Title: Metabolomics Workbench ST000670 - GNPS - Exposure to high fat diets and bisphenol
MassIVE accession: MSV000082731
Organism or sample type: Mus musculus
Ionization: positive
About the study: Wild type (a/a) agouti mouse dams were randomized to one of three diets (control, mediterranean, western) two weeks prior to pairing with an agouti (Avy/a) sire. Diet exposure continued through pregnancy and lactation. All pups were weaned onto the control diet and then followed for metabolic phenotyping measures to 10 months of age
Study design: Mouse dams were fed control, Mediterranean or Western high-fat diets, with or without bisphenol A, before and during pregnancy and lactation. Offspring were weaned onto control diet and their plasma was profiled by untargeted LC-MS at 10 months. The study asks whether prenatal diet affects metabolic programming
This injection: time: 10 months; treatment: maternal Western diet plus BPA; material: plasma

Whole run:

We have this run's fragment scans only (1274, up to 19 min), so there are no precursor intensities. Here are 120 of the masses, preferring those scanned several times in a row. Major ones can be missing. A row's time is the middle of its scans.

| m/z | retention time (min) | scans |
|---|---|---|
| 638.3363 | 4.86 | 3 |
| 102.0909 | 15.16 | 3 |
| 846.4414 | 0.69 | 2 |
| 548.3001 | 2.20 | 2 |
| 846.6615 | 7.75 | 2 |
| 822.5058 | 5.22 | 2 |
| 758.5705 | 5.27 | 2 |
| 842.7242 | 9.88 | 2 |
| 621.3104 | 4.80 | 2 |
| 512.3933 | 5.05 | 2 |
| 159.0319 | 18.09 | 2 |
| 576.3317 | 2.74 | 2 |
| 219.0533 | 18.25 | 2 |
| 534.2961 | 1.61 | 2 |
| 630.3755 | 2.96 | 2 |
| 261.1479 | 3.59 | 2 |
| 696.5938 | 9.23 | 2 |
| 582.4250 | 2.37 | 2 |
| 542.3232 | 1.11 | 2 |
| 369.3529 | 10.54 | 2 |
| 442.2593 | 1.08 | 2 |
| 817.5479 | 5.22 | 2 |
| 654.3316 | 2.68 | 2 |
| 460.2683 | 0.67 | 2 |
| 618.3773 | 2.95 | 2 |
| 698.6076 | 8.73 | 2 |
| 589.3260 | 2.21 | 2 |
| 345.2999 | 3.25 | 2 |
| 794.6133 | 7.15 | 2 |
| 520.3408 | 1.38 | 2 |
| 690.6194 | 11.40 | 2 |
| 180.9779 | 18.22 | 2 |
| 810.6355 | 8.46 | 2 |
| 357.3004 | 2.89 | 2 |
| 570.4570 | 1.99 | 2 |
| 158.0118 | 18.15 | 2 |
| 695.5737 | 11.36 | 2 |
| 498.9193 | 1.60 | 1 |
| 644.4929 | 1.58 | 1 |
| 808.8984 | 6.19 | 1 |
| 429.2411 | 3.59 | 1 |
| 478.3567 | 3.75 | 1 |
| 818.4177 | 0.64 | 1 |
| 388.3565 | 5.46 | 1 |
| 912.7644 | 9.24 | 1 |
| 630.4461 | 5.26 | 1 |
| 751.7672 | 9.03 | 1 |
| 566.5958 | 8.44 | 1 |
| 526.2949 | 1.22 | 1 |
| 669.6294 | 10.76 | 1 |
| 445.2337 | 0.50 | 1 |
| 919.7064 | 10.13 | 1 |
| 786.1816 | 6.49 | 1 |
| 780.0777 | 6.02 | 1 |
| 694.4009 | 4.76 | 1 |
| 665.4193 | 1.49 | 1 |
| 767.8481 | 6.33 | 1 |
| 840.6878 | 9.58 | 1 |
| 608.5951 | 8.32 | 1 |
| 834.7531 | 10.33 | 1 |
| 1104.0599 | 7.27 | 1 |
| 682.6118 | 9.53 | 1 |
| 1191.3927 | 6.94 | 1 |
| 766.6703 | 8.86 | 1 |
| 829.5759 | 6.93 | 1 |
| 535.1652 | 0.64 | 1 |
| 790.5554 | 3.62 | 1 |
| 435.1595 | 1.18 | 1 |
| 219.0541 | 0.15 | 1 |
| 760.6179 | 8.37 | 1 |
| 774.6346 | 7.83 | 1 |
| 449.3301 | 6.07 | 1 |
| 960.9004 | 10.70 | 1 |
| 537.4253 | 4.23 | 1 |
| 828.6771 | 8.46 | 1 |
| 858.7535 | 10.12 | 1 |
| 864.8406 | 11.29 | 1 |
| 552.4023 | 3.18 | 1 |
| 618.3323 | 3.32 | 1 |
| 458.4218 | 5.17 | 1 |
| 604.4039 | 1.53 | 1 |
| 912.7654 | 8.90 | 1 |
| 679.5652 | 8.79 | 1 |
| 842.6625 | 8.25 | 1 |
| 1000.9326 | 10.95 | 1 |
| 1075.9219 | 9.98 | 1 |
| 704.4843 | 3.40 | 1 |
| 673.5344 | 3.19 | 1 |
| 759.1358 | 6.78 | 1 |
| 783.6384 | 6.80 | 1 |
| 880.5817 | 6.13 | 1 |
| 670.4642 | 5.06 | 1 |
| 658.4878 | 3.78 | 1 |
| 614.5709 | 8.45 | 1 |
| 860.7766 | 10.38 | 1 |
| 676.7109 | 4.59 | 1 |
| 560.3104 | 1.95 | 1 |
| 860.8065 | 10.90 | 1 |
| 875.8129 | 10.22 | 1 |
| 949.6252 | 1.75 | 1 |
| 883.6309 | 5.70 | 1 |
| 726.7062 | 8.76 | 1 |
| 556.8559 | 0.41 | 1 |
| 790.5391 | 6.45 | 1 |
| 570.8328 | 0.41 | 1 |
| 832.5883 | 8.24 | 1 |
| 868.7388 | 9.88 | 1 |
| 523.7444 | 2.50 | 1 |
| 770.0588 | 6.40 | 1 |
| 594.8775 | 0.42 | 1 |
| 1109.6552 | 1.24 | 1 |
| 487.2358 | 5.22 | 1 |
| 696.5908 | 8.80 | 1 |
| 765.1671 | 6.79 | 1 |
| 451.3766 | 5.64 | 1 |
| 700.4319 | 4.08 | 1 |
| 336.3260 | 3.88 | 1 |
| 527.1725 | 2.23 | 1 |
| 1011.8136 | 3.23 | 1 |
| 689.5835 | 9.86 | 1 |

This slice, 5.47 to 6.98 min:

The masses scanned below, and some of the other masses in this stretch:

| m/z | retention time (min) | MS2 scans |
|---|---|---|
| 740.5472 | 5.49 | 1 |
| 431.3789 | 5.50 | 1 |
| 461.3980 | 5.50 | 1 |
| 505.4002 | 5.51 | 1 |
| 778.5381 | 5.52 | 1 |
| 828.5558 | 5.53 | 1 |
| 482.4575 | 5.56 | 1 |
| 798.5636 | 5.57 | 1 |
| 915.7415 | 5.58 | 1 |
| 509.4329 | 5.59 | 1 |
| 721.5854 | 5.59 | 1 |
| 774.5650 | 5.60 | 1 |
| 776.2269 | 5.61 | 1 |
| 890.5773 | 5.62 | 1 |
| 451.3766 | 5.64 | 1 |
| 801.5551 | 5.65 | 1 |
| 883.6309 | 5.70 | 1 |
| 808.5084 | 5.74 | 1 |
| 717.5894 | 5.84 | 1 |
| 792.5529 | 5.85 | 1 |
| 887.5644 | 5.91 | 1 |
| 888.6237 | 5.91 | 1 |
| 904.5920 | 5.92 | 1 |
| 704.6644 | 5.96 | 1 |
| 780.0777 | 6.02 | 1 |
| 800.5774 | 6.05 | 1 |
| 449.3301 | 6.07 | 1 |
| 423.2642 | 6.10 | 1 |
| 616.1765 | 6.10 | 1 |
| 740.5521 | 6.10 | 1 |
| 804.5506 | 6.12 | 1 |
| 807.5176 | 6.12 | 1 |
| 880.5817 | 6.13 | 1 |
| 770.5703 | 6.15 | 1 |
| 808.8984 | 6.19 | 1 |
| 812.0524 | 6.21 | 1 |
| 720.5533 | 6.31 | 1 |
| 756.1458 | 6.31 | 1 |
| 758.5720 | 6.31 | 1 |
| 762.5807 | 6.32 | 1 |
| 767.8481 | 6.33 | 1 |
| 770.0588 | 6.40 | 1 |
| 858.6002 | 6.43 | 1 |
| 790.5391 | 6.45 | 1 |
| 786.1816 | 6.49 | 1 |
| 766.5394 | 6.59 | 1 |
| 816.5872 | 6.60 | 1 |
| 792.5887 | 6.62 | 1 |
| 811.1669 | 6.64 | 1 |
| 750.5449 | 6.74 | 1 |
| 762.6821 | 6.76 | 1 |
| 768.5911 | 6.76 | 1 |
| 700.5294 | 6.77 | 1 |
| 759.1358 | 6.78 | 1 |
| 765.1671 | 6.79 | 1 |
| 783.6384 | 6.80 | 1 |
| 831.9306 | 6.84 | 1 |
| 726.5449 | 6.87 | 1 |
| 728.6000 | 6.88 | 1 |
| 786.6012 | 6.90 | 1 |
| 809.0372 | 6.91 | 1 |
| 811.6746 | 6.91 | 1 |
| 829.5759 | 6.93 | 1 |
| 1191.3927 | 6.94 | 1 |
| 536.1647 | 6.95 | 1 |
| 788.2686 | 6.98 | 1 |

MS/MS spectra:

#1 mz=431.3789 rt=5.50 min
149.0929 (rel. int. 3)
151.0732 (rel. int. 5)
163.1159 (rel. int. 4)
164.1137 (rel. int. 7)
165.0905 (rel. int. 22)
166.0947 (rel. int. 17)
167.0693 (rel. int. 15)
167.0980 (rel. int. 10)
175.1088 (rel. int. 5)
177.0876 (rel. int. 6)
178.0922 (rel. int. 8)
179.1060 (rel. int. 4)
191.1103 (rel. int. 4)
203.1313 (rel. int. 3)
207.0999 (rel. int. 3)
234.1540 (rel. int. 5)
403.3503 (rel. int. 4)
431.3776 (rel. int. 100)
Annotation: No formula scored well. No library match.

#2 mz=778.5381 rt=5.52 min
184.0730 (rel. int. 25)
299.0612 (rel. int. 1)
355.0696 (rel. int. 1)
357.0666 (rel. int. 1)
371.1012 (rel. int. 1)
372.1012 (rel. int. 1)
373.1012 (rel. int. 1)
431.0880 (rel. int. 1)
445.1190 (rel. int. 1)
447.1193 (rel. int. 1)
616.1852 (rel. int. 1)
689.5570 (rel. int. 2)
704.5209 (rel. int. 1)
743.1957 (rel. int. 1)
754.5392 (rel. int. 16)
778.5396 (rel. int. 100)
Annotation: PC 36:6, C44H76NO8P, [M+H]+; phosphatidylcholine by its class-specific fragments. Sum composition; the individual chains are not resolved.
Peaks:
778.5396: C44H77NO8P+ precursor
184.0730: C5H15NO4P+

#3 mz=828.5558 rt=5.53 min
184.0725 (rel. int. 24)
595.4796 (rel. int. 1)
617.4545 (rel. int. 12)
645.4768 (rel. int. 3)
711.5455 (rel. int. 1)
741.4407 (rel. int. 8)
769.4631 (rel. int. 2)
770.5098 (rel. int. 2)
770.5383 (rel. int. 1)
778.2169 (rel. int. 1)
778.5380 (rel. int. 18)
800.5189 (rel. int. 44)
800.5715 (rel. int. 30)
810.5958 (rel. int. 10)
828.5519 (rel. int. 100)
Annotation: phosphatidylcholine; PC 40:9; C48H78NO8P; [M+H]+.
Peaks:
828.5519: C48H79NO8P+ precursor
800.5189: C46H75NO8P+ (loss of C2H4)
778.5380: C44H77NO8P+ (loss of C4H2)
770.5098: C45H73NO7P+ (loss of C3H6O)
184.0725: C5H15NO4P+

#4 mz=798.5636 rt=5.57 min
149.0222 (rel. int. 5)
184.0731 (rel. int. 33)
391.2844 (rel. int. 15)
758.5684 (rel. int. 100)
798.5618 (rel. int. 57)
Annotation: C44H81NO9P+; most likely C44H80NO9P as [M+H]+. No structure assigned. Estimated probability 0.91. Class: Glycerophospholipids.
Peaks:
798.5618: C44H81NO9P+ precursor
391.2844: C24H39O4+
184.0731: C5H15NO4P+
149.0222: C8H5O3+

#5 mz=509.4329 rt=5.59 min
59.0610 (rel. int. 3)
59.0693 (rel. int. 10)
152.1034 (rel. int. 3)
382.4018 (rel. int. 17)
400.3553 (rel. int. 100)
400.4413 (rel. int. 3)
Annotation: Tentative formulas, best first: C30H57N2O4+ 0.39. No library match.

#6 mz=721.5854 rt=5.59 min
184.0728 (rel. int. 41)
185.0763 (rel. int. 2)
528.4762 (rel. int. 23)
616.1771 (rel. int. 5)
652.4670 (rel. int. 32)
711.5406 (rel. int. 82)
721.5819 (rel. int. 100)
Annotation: Best ion formula, uncertain: C39H82N2O7P+. This scan alone may not settle the call.

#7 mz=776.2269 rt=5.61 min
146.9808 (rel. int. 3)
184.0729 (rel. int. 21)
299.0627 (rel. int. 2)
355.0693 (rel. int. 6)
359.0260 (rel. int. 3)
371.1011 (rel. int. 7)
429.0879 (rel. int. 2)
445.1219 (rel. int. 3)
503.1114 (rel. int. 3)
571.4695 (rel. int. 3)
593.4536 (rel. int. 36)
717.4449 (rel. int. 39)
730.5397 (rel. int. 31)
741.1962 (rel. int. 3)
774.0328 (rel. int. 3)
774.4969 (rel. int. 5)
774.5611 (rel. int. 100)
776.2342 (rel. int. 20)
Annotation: Likely siloxane background ion. This scan alone may not settle the call. Estimated probability 0.93.

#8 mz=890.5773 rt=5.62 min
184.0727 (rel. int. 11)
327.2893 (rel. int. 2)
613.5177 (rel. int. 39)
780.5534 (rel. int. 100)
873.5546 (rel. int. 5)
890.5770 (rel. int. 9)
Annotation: Ion formula C46H85NO13P+; adduct and structure open. Estimated probability 0.95. Class: Glycerophospholipids.
Peaks:
890.5770: C46H85NO13P+ precursor
873.5546: C46H82O13P+ (loss of NH3)
613.5177: C40H69O4+
184.0727: C5H15NO4P+

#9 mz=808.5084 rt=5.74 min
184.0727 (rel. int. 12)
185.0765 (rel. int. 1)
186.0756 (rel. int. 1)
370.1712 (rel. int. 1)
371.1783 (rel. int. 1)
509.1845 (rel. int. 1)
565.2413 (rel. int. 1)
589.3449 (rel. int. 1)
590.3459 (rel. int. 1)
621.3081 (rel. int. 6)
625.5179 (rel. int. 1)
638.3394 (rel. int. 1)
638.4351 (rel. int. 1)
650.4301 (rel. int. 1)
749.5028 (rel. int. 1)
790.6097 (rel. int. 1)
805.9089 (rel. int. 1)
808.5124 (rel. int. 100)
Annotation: C44H75NO10P+; most likely C44H74NO10P as [M+H]+. No structure assigned. Estimated probability 0.71. Class: Glycerophospholipids.
Peaks:
808.5124: C44H75NO10P+ precursor
638.4351: C32H65NO9P+ (loss of C12H10O)
638.3394: C33H53NO9P+ (loss of C11H22O)
625.5179: C41H69O4+ (loss of C3H6NO6P)
590.3459: C29H53NO9P+
589.3449: C30H54O9P+
184.0727: C5H15NO4P+

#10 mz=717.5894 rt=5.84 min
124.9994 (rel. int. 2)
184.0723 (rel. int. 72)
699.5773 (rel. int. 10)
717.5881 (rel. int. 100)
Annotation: Fragments are those of a sphingomyelin. Mass fits SM 35:1;O2, C40H81N2O6P, as [M+H]+.
Peaks:
717.5881: C40H82N2O6P+ precursor
699.5773: C40H80N2O5P+ (loss of H2O)
184.0723: C5H15NO4P+

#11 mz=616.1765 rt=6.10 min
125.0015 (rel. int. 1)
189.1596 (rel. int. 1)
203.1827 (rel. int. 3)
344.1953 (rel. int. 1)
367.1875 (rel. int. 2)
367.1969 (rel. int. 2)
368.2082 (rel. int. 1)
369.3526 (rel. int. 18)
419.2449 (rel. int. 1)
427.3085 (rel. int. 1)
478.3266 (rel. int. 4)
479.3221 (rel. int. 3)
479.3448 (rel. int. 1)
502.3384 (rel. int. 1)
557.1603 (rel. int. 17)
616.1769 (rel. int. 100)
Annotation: Likely siloxane background ion. This scan alone may not settle the call. Estimated probability 0.93.

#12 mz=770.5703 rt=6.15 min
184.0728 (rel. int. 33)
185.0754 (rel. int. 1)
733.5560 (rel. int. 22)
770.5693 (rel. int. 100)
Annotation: C43H81NO8P+; most likely C43H80NO8P as [M+H]+. No structure assigned. Estimated probability 0.89. Class: Glycerophospholipids.
Peaks:
770.5693: C43H81NO8P+ precursor
184.0728: C5H15NO4P+

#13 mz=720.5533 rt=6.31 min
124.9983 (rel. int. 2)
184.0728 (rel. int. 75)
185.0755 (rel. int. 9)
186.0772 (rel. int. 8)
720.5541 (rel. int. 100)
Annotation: Fragments are those of a phosphatidylcholine. Mass fits PC 31:0, C39H78NO8P, as [M+H]+.
Peaks:
720.5541: C39H79NO8P+ precursor
184.0728: C5H15NO4P+

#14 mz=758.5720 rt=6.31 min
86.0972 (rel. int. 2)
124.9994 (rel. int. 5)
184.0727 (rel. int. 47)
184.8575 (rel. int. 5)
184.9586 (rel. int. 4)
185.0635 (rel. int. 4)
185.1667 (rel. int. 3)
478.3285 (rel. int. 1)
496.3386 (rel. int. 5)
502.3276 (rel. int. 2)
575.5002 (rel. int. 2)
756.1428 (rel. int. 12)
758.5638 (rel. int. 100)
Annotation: phosphatidylcholine; PC 34:2; C42H80NO8P; [M+H]+.
Peaks:
758.5638: C42H81NO8P+ precursor
502.3276: C26H49NO6P+
496.3386: C24H51NO7P+
184.0727: C5H15NO4P+
124.9994: C2H6O4P+
86.0972: C5H12N+

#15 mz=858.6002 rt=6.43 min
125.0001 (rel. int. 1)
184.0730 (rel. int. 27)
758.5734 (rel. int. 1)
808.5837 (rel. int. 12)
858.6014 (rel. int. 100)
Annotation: PC 42:8, C50H84NO8P, [M+H]+; phosphatidylcholine by its class-specific fragments.
Peaks:
858.6014: C50H85NO8P+ precursor
808.5837: C46H83NO8P+ (loss of C4H2)
184.0730: C5H15NO4P+

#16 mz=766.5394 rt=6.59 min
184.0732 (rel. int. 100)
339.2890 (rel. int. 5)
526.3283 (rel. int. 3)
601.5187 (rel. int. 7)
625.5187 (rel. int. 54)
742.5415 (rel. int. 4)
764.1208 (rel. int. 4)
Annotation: Ion formula C43H77NO8P+; adduct and structure open. Estimated probability 1.00. Class: Glycerophospholipids.
Peaks:
625.5187: C41H69O4+ (loss of C2H8NO4P)
601.5187: C39H69O4+ (loss of C4H8NO4P)
339.2890: C21H39O3+
184.0732: C5H15NO4P+

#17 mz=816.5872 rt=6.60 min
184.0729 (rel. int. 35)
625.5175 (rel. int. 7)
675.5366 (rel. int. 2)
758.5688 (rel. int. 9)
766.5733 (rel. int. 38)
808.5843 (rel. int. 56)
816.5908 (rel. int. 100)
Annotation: ether phosphatidylcholine; PC O-40:8; C48H82NO7P; [M+H]+.
Peaks:
816.5908: C48H83NO7P+ precursor
766.5733: C44H81NO7P+ (loss of C4H2)
184.0729: C5H15NO4P+

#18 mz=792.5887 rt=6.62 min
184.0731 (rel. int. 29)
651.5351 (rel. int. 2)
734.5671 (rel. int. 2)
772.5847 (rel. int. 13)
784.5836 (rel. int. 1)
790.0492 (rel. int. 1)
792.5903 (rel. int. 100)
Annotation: Level 3: PC O-38:6 | C46H82NO7P | [M+H]+.
Peaks:
792.5903: C46H83NO7P+ precursor
184.0731: C5H15NO4P+

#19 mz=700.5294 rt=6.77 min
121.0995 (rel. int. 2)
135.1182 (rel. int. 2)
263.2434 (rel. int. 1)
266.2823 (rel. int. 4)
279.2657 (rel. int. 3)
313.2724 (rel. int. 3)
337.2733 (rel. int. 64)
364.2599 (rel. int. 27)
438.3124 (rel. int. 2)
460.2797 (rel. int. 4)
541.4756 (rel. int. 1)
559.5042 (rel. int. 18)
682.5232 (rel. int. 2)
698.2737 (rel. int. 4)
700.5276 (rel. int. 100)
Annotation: A weak lead: PE O-34:3, C39H74NO7P, [M+H]+. Estimated probability 0.57.
Peaks:
700.5276: C39H75NO7P+ precursor
460.2797: C23H43NO6P+
364.2599: C18H39NO4P+
337.2733: C21H37O3+
313.2724: C19H37O3+
279.2657: C19H35O+
266.2823: C18H36N+

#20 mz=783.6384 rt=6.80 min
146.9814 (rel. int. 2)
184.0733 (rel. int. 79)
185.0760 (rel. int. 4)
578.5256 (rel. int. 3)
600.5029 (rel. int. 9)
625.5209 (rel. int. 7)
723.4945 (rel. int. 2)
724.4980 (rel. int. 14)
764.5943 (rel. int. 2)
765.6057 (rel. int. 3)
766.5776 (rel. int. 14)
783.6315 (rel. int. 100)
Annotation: C45H88N2O6P+; most likely C45H87N2O6P as [M+H]+. No structure assigned. Estimated probability 0.96. Class: Sphingolipids.
Peaks:
783.6315: C45H88N2O6P+ precursor
578.5256: C33H73NO4P+
184.0733: C5H15NO4P+

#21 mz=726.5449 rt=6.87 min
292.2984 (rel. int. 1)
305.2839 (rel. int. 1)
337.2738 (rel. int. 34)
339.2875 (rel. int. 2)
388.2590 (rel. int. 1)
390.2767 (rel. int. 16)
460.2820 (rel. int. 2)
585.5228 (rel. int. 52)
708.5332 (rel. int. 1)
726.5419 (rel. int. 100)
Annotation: [M+H]+ of PE O-36:4, C41H76NO7P. Estimated probability 0.99.
Peaks:
726.5419: C41H77NO7P+ precursor
585.5228: C39H69O3+ (loss of C2H8NO4P)
339.2875: C21H39O3+
337.2738: C21H37O3+

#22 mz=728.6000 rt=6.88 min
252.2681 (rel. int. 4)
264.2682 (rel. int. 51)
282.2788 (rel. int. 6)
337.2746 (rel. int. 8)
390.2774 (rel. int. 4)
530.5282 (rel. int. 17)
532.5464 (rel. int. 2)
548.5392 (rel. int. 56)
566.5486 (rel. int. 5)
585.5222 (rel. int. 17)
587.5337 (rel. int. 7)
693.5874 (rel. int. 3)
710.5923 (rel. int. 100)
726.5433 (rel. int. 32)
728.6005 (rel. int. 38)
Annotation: hexosylceramide; HexCer 18:1;O2/18:0; C42H81NO8; [M+H]+.
Peaks:
728.6005: C42H82NO8+ precursor
710.5923: C42H80NO7+ (loss of H2O)
585.5222: C39H69O3+
566.5486: C36H72NO3+ (loss of C6H10O5)
548.5392: C36H70NO2+ (loss of C6H12O6)
530.5282: C36H68NO+ (loss of C6H14O7)
337.2746: C21H37O3+
282.2788: C18H36NO+
264.2682: C18H34N+
252.2681: C17H34N+

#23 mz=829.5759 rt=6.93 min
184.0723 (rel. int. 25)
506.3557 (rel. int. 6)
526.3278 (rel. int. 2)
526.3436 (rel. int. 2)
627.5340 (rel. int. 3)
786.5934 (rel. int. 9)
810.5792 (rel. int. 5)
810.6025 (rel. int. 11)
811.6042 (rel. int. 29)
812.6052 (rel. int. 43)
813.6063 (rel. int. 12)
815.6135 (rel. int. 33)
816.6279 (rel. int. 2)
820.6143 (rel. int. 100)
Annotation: Best ion formula, uncertain: C47H83NaO8P+. This ion alone may not settle the call. Much of the strong signal is not assigned to this ion.

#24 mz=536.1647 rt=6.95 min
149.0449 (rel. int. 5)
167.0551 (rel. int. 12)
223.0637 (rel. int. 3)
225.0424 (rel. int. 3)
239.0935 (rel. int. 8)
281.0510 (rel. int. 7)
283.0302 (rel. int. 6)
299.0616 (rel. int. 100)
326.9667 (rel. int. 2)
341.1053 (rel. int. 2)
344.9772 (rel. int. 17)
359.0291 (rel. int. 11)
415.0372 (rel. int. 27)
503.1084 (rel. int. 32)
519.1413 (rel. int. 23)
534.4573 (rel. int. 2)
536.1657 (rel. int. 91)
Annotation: Likely siloxane background ion. Estimated probability 0.95.

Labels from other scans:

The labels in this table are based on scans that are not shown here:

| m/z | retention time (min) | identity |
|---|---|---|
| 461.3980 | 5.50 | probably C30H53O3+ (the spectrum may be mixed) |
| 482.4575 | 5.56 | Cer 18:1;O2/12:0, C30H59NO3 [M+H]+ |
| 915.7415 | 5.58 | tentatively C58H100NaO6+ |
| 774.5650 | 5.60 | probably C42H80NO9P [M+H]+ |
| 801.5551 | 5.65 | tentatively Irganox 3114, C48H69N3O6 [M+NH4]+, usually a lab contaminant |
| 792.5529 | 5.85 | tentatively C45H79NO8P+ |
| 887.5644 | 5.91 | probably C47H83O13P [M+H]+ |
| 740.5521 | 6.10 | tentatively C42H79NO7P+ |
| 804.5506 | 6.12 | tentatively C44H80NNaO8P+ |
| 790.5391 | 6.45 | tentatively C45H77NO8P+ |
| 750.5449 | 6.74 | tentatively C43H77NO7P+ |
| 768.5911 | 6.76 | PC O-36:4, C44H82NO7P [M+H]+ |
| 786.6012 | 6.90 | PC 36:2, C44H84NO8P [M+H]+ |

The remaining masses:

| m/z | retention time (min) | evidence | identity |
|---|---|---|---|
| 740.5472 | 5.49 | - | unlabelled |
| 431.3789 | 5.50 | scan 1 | unlabelled |
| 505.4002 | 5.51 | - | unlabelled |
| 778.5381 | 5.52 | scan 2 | PC 36:6, C44H76NO8P [M+H]+ |
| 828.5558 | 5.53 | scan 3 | PC 40:9, C48H78NO8P [M+H]+ |
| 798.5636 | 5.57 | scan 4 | probably C44H80NO9P [M+H]+ |
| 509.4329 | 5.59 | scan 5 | unlabelled |
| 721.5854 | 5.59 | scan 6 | tentatively C39H82N2O7P+ |
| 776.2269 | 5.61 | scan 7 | probably a siloxane background ion |
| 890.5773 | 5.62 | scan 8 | C46H85NO13P+ |
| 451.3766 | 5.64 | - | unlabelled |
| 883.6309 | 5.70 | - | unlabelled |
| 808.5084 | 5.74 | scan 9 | probably C44H74NO10P [M+H]+ |
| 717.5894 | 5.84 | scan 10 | SM 35:1;O2, C40H81N2O6P [M+H]+ |
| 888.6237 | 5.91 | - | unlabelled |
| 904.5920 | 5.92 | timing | probably [M+NH4]+ of the molecule that gives 887.5644 (C47H83O13P) |
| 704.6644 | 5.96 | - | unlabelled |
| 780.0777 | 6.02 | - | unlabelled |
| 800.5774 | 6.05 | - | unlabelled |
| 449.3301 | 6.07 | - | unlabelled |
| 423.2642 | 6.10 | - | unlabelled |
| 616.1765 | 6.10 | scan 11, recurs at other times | probably a siloxane background ion (perhaps background, or a peak's tail) |
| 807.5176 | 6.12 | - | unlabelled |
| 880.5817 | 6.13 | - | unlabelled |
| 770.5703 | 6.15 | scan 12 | probably C43H80NO8P [M+H]+ |
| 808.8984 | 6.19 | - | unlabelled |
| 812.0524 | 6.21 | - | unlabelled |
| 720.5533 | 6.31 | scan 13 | PC 31:0, C39H78NO8P [M+H]+ |
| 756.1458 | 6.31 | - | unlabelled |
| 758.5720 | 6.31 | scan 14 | PC 34:2, C42H80NO8P [M+H]+ |
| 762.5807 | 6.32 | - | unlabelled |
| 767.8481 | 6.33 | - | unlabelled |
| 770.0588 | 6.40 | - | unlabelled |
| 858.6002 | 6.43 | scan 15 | PC 42:8, C50H84NO8P [M+H]+ |
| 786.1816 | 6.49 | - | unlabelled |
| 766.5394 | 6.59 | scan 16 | C43H77NO8P+ |
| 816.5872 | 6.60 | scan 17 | PC O-40:8, C48H82NO7P [M+H]+ |
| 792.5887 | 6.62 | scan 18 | PC O-38:6, C46H82NO7P [M+H]+ |
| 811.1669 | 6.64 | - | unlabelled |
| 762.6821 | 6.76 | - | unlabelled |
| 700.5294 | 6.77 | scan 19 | tentatively PE O-34:3, C39H74NO7P [M+H]+ |
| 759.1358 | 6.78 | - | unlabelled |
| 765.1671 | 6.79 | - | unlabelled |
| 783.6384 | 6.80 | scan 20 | probably C45H87N2O6P [M+H]+ |
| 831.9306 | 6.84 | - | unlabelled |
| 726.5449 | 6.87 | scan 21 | PE O-36:4, C41H76NO7P [M+H]+ |
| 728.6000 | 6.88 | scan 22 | HexCer 18:1;O2/18:0, C42H81NO8 [M+H]+ |
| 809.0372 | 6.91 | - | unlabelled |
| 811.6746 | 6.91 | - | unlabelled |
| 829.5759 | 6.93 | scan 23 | tentatively C47H83NaO8P+ (the spectrum may be mixed) |
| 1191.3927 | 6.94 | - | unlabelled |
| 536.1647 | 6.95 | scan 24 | probably a siloxane background ion |
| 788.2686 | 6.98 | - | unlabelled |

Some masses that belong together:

- At 5.91 min, 2 masses probably come from one molecule, C47H83O13P: 887.5644 [M+H]+ and 904.5920 [M+NH4]+.